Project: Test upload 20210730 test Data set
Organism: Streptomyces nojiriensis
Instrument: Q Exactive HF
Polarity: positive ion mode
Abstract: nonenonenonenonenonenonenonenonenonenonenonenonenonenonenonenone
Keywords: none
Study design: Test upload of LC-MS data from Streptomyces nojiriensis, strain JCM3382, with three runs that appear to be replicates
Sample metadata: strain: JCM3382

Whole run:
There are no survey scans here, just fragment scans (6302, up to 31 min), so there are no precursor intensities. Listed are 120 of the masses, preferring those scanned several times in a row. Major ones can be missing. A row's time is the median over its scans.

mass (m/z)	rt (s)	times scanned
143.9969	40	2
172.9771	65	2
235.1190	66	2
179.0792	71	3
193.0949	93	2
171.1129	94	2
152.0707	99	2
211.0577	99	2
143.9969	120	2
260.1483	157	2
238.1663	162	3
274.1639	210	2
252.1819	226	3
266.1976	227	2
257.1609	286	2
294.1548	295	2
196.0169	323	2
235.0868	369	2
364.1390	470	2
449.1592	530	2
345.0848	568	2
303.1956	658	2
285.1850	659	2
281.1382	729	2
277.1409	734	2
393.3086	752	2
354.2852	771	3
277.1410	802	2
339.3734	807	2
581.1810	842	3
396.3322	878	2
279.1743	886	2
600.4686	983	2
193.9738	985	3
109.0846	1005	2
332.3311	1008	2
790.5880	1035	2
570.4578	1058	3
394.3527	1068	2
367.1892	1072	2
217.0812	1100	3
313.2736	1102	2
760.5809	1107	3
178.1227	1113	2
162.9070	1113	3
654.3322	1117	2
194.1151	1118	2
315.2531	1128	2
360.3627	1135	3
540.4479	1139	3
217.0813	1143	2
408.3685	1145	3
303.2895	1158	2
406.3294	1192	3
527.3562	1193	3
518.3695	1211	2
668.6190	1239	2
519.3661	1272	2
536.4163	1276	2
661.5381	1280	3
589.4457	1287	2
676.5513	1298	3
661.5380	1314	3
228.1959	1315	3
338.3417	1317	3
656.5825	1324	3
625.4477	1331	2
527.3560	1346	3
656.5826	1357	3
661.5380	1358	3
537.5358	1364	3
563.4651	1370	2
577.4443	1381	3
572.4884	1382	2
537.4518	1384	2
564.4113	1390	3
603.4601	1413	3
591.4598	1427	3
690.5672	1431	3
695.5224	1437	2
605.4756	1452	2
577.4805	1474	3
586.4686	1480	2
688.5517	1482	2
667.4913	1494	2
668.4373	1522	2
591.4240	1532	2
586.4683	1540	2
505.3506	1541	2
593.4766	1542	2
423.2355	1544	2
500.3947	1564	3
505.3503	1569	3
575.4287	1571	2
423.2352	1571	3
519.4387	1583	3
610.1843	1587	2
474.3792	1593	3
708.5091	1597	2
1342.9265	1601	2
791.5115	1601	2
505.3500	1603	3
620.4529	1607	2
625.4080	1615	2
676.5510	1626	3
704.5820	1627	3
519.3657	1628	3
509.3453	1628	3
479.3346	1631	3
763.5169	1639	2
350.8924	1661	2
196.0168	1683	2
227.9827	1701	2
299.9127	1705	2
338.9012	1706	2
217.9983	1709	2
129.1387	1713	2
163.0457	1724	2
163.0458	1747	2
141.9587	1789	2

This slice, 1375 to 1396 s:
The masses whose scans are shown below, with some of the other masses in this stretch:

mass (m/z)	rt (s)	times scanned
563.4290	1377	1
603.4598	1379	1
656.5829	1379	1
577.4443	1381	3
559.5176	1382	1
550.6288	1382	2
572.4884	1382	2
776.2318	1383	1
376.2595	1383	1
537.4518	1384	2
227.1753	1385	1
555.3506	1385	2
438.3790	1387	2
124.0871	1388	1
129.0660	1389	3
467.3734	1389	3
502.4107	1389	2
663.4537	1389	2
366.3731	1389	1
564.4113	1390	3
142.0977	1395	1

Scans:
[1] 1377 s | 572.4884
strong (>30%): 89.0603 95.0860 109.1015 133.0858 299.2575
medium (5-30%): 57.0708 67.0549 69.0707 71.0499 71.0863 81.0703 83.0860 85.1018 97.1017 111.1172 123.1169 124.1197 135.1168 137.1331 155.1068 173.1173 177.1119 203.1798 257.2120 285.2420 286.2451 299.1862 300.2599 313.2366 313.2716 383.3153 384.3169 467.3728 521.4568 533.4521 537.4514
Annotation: The ion is C33H66NO6+. Class: Glycerolipids.
Peak assignments: 57.0708 = C4H9+; 67.0549 = C5H7+; 69.0707 = C5H9+; 71.0499 = C4H7O+; 71.0863 = C5H11+; 81.0703 = C6H9+; 83.0860 = C6H11+; 85.1018 = C6H13+; 95.0860 = C7H11+; 97.1017 = C7H13+; 109.1015 = C8H13+; 111.1172 = C8H15+; 123.1169 = C9H15+; 135.1168 = C10H15+; 137.1331 = C10H17+; 155.1068 = C9H15O2+; 173.1173 = C9H17O3+; 203.1798 = C15H23+; 257.2120 = C15H29O3+; 299.1862 = C16H27O5+; 383.3153 = C23H43O4+ (loss of C10H23NO2); 537.4514 = C33H61O5+ (loss of H2O + NH3)

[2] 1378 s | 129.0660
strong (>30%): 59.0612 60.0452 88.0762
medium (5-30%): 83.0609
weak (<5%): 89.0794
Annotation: The ion is C5H9N2O2+.
Peak assignments: 59.0612 = C2H7N2+ (loss of C3H2O2); 60.0452 = C2H6NO+ (loss of C3H3NO); 83.0609 = C4H7N2+ (loss of CH2O2)

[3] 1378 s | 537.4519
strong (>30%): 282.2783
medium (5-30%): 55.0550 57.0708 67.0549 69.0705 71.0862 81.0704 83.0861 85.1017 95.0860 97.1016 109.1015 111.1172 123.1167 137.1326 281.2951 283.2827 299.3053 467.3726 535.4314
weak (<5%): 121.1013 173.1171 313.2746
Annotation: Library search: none. No formula scored well. By mass alone: 137.1326 C10H17+, 123.1167 C9H15+, 111.1172 C8H15+, 109.1015 C8H13+, 97.1016 C7H13+, 95.0860 C7H11+, 85.1017 C6H13+, 83.0861 C6H11+, 81.0704 C6H9+.

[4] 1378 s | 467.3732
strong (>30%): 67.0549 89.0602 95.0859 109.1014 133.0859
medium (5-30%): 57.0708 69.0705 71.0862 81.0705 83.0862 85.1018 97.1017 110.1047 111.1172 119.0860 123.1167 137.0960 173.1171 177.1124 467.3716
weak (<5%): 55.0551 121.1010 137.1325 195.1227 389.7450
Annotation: Ion formula probably C28H51O5+.
Peak assignments: 55.0551 = C4H7+; 57.0708 = C4H9+; 67.0549 = C5H7+; 69.0705 = C5H9+; 71.0862 = C5H11+; 81.0705 = C6H9+; 83.0862 = C6H11+; 85.1018 = C6H13+; 95.0859 = C7H11+; 97.1017 = C7H13+; 109.1014 = C8H13+; 111.1172 = C8H15+; 119.0860 = C9H11+; 121.1010 = C9H13+; 123.1167 = C9H15+; 137.0960 = C9H13O+; 137.1325 = C10H17+; 173.1171 = C9H17O3+; 195.1227 = C8H19O5+; 467.3716 = precursor

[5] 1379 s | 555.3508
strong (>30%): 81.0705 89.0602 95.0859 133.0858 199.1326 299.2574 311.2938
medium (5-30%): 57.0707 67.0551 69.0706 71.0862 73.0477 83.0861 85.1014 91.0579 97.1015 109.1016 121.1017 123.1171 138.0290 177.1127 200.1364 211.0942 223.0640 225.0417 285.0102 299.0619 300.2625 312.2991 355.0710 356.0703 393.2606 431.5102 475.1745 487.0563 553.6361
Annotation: Ion formula probably C26H47N6O7+. This spectrum alone may not be enough to confirm it.
Peak assignments: 57.0707 = C4H9+; 67.0551 = C5H7+; 69.0706 = C5H9+; 71.0862 = C5H11+; 81.0705 = C6H9+; 83.0861 = C6H11+; 85.1014 = C6H13+; 95.0859 = C7H11+; 97.1015 = C7H13+; 109.1016 = C8H13+; 121.1017 = C9H13+; 123.1171 = C9H15+; 199.1326 = C11H19O3+; 211.0942 = C7H11N6O2+; 223.0640 = C14H9NO2+•

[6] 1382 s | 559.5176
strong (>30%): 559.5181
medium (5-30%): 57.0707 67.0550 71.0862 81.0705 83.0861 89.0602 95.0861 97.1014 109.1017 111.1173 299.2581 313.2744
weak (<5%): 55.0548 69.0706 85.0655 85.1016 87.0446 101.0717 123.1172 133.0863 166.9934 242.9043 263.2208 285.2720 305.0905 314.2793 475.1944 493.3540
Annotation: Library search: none. No formula scored well. By mass alone: 133.0863 C6H13O3+, 123.1172 C9H15+, 111.1173 C8H15+, 109.1017 C8H13+, 97.1014 C7H13+, 95.0861 C7H11+, 89.0602 C4H9O2+, 87.0446 C4H7O2+, 85.1016 C6H13+, 83.0861 C6H11+, 81.0705 C6H9+, 55.0548 C4H7+. Commonly read as 133.0863 (polyethylene glycol unit), 89.0602 (polyethylene glycol unit), though other structures fit.

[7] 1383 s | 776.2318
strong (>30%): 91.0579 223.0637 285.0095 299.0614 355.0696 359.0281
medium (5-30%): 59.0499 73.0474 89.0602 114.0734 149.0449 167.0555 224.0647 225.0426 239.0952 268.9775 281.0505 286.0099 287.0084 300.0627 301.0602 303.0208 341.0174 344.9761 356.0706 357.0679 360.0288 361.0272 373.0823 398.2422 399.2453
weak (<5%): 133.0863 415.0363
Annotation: Likely siloxane background ion.

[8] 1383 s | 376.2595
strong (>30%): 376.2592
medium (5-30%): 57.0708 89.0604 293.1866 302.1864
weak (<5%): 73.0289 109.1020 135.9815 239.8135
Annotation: Ion formula probably C21H34N3O3+. This spectrum alone may not be enough to confirm it.
Peak assignments: 57.0708 = C4H9+; 73.0289 = C3H5O2+; 109.1020 = C8H13+; 293.1866 = C16H25N2O3+ (loss of C5H9N); 302.1864 = C17H24N3O2+ (loss of C4H10O); 376.2592 = precursor
Chance of each structure for C21H33N3O3 [M+H]+: CC(C)(C)C(=O)Nc1cc(NC(=O)C(C)(C)C)cc(NC(=O)C(C)(C)C)c1 27%; not listed 73%

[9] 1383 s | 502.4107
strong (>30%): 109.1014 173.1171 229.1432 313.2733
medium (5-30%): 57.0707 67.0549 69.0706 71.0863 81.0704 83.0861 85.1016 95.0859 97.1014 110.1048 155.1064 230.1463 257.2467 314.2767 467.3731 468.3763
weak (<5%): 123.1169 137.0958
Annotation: The ion is C28H56NO6+. Class: Glycerolipids.
Peak assignments: 57.0707 = C4H9+; 67.0549 = C5H7+; 69.0706 = C5H9+; 71.0863 = C5H11+; 81.0704 = C6H9+; 83.0861 = C6H11+; 85.1016 = C6H13+; 95.0859 = C7H11+; 97.1014 = C7H13+; 109.1014 = C8H13+; 123.1169 = C9H15+; 137.0958 = C9H13O+; 155.1064 = C9H15O2+; 173.1171 = C9H17O3+; 229.1432 = C12H21O4+; 467.3731 = C28H51O5+ (loss of H2O + NH3)

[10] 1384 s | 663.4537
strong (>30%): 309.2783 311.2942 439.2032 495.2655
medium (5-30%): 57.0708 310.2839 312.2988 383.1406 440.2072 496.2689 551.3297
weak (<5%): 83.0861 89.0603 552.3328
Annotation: Tentatively Tris(2,4-di-tert-butylphenyl)phosphate, CC(C)(C)c1ccc(OP(=O)(Oc2ccc(C(C)(C)C)cc2C(C)(C)C)Oc2ccc(C(C)(C)C)cc2C(C)(C)C)c(C(C)(C)C)c1 or a related isomer (C42H63O4P, [M+H]+).
Peak assignments: 57.0708 = C4H9+; 83.0861 = C6H11+; 383.1406 = C22H24O4P+; 439.2032 = C26H32O4P+; 495.2655 = C30H40O4P+ (loss of C12H24); 551.3297 = C34H48O4P+ (loss of C8H16)

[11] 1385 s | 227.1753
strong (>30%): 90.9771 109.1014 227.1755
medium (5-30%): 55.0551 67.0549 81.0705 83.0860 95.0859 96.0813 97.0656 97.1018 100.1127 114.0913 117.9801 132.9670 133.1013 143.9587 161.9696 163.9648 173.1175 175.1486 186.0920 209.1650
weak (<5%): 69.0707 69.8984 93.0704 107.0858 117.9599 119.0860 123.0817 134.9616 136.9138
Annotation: Ion formula probably C12H23N2O2+.
Peak assignments: 55.0551 = C4H7+ (loss of C8H16N2O2); 67.0549 = C5H7+ (loss of C7H16N2O2); 69.0707 = C5H9+ (loss of C7H14N2O2); 81.0705 = C6H9+ (loss of C6H14N2O2); 83.0860 = C6H11+ (loss of C6H12N2O2); 93.0704 = C7H9+ (loss of C5H14N2O2); 95.0859 = C7H11+ (loss of C5H12N2O2); 96.0813 = C6H10N+ (loss of C6H13NO2); 97.0656 = C6H9O+ (loss of C6H14N2O); 97.1018 = C7H13+ (loss of C5H10N2O2); 100.1127 = C6H14N+ (loss of C6H9NO2); 107.0858 = C8H11+ (loss of C4H12N2O2); 109.1014 = C8H13+ (loss of C4H10N2O2); 114.0913 = C6H12NO+ (loss of C6H11NO); 119.0860 = C9H11+; 123.0817 = C8H11O+ (loss of C4H12N2O); 133.1013 = C10H13+; 209.1650 = C12H21N2O+ (loss of H2O); 227.1755 = precursor

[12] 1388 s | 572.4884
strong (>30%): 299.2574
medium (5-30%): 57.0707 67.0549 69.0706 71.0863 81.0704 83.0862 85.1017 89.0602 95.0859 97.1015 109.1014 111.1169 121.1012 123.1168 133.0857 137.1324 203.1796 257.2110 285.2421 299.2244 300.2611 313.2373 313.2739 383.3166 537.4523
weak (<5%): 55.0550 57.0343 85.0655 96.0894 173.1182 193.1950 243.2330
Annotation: The ion is C33H66NO6+. Class: Glycerolipids.
Peak assignments: 55.0550 = C4H7+; 57.0343 = C3H5O+; 57.0707 = C4H9+; 67.0549 = C5H7+; 69.0706 = C5H9+; 71.0863 = C5H11+; 81.0704 = C6H9+; 83.0862 = C6H11+; 85.0655 = C5H9O+; 85.1017 = C6H13+; 95.0859 = C7H11+; 97.1015 = C7H13+; 109.1014 = C8H13+; 111.1169 = C8H15+; 121.1012 = C9H13+; 123.1168 = C9H15+; 137.1324 = C10H17+; 173.1182 = C9H17O3+; 193.1950 = C14H25+; 203.1796 = C15H23+; 243.2330 = C15H31O2+; 257.2110 = C15H29O3+; 285.2421 = C17H33O3+; 313.2373 = C18H33O4+; 313.2739 = C19H37O3+; 383.3166 = C23H43O4+ (loss of C10H23NO2); 537.4523 = C33H61O5+ (loss of H2O + NH3)

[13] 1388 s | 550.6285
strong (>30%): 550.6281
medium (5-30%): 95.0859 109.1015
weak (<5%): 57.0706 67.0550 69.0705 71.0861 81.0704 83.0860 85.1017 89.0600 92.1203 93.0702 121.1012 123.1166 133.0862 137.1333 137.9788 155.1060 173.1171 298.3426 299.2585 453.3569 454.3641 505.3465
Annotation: Ion formula probably C38H80N+.

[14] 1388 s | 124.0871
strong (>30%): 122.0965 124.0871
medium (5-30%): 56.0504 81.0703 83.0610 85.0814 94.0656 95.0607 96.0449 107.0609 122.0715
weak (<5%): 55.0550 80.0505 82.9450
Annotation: The ion is C6H10N3+.

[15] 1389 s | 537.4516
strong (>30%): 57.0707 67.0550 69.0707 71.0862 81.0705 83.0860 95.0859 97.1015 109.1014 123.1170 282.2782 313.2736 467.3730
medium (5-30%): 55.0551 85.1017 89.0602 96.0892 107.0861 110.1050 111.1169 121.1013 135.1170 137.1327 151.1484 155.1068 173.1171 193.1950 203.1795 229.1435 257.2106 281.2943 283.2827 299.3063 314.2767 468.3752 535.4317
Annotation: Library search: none. No formula scored well. By mass alone: 173.1171 C9H17O3+, 155.1068 C9H15O2+, 151.1484 C11H19+, 137.1327 C10H17+, 135.1170 C10H15+, 123.1170 C9H15+, 121.1013 C9H13+, 111.1169 C8H15+, 109.1014 C8H13+, 107.0861 C8H11+, 97.1015 C7H13+, 95.0859 C7H11+, 89.0602 C4H9O2+, 85.1017 C6H13+, 83.0860 C6H11+, 81.0705 C6H9+.

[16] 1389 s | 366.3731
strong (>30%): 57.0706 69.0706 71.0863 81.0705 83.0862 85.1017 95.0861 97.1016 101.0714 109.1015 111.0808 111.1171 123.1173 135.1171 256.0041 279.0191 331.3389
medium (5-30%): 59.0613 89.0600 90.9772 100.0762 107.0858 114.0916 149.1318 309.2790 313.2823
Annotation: Tentatively the lipid FA 24:1 amide (C24H47NO, [M+H]+).
Peak assignments: 57.0706 = C4H9+; 69.0706 = C5H9+; 71.0863 = C5H11+; 81.0705 = C6H9+; 83.0862 = C6H11+; 85.1017 = C6H13+; 95.0861 = C7H11+; 97.1016 = C7H13+; 100.0762 = C5H10NO+; 107.0858 = C8H11+; 109.1015 = C8H13+; 111.0808 = C7H11O+; 111.1171 = C8H15+; 114.0916 = C6H12NO+; 123.1173 = C9H15+; 135.1171 = C10H15+; 149.1318 = C11H17+

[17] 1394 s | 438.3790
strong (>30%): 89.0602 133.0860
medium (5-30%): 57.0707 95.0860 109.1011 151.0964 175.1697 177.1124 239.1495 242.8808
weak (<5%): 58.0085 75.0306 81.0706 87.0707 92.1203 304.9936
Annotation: Ion C23H52NO6+, likely [M+NH4]+ of C23H48O6; structure open.
Peak assignments: 57.0707 = C4H9+; 81.0706 = C6H9+; 95.0860 = C7H11+; 109.1011 = C8H13+; 151.0964 = C6H15O4+; 175.1697 = C10H23O2+; 239.1495 = C10H23O6+ (loss of C13H29N)
Chance of each structure for C23H48O6 [M+NH4]+: 2-[2-[2-[2-(2-tridecoxyethoxy)ethoxy]ethoxy]ethoxy]ethanol, CCCCCCCCCCCCCOCCOCCOCCOCCOCCO 13%; CCCCCCCCCCCC(C)OCCOCCOCCOCCOCCO (in silico) 8%; CCCCCCCC(CCCCC)OCCOCCOCCOCCOCCO 3%; not listed 76%

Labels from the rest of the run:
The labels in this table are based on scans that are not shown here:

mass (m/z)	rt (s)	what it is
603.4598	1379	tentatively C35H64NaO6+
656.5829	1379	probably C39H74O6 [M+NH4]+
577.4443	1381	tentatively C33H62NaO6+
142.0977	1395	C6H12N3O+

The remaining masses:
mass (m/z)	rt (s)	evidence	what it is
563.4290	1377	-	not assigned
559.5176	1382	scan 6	not assigned
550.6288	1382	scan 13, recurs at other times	tentatively C38H80N+ (perhaps background, or a peak's tail)
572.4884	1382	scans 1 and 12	C33H66NO6+
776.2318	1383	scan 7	probably a siloxane background ion
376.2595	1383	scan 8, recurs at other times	tentatively C21H34N3O3+ (perhaps background, or a peak's tail)
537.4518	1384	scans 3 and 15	not assigned
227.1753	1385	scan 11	tentatively C12H23N2O2+
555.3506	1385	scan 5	tentatively C26H47N6O7+
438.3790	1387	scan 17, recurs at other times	probably C23H48O6 [M+NH4]+ (perhaps background, or a peak's tail)
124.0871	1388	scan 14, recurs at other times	probably C6H10N3+ (perhaps background, or a peak's tail)
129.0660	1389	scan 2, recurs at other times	C5H9N2O2+ (perhaps background, or a peak's tail)
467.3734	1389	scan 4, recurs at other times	tentatively C28H51O5+ (perhaps background, or a peak's tail)
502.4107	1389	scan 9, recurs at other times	C28H56NO6+ (perhaps background, or a peak's tail)
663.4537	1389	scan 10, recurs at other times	tentatively Tris(2,4-di-tert-butylphenyl)phosphate or an isomer, C42H63O4P [M+H]+, usually a lab contaminant (perhaps background, or a peak's tail)
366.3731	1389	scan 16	tentatively FA 24:1 amide, C24H47NO [M+H]+, usually a lab contaminant
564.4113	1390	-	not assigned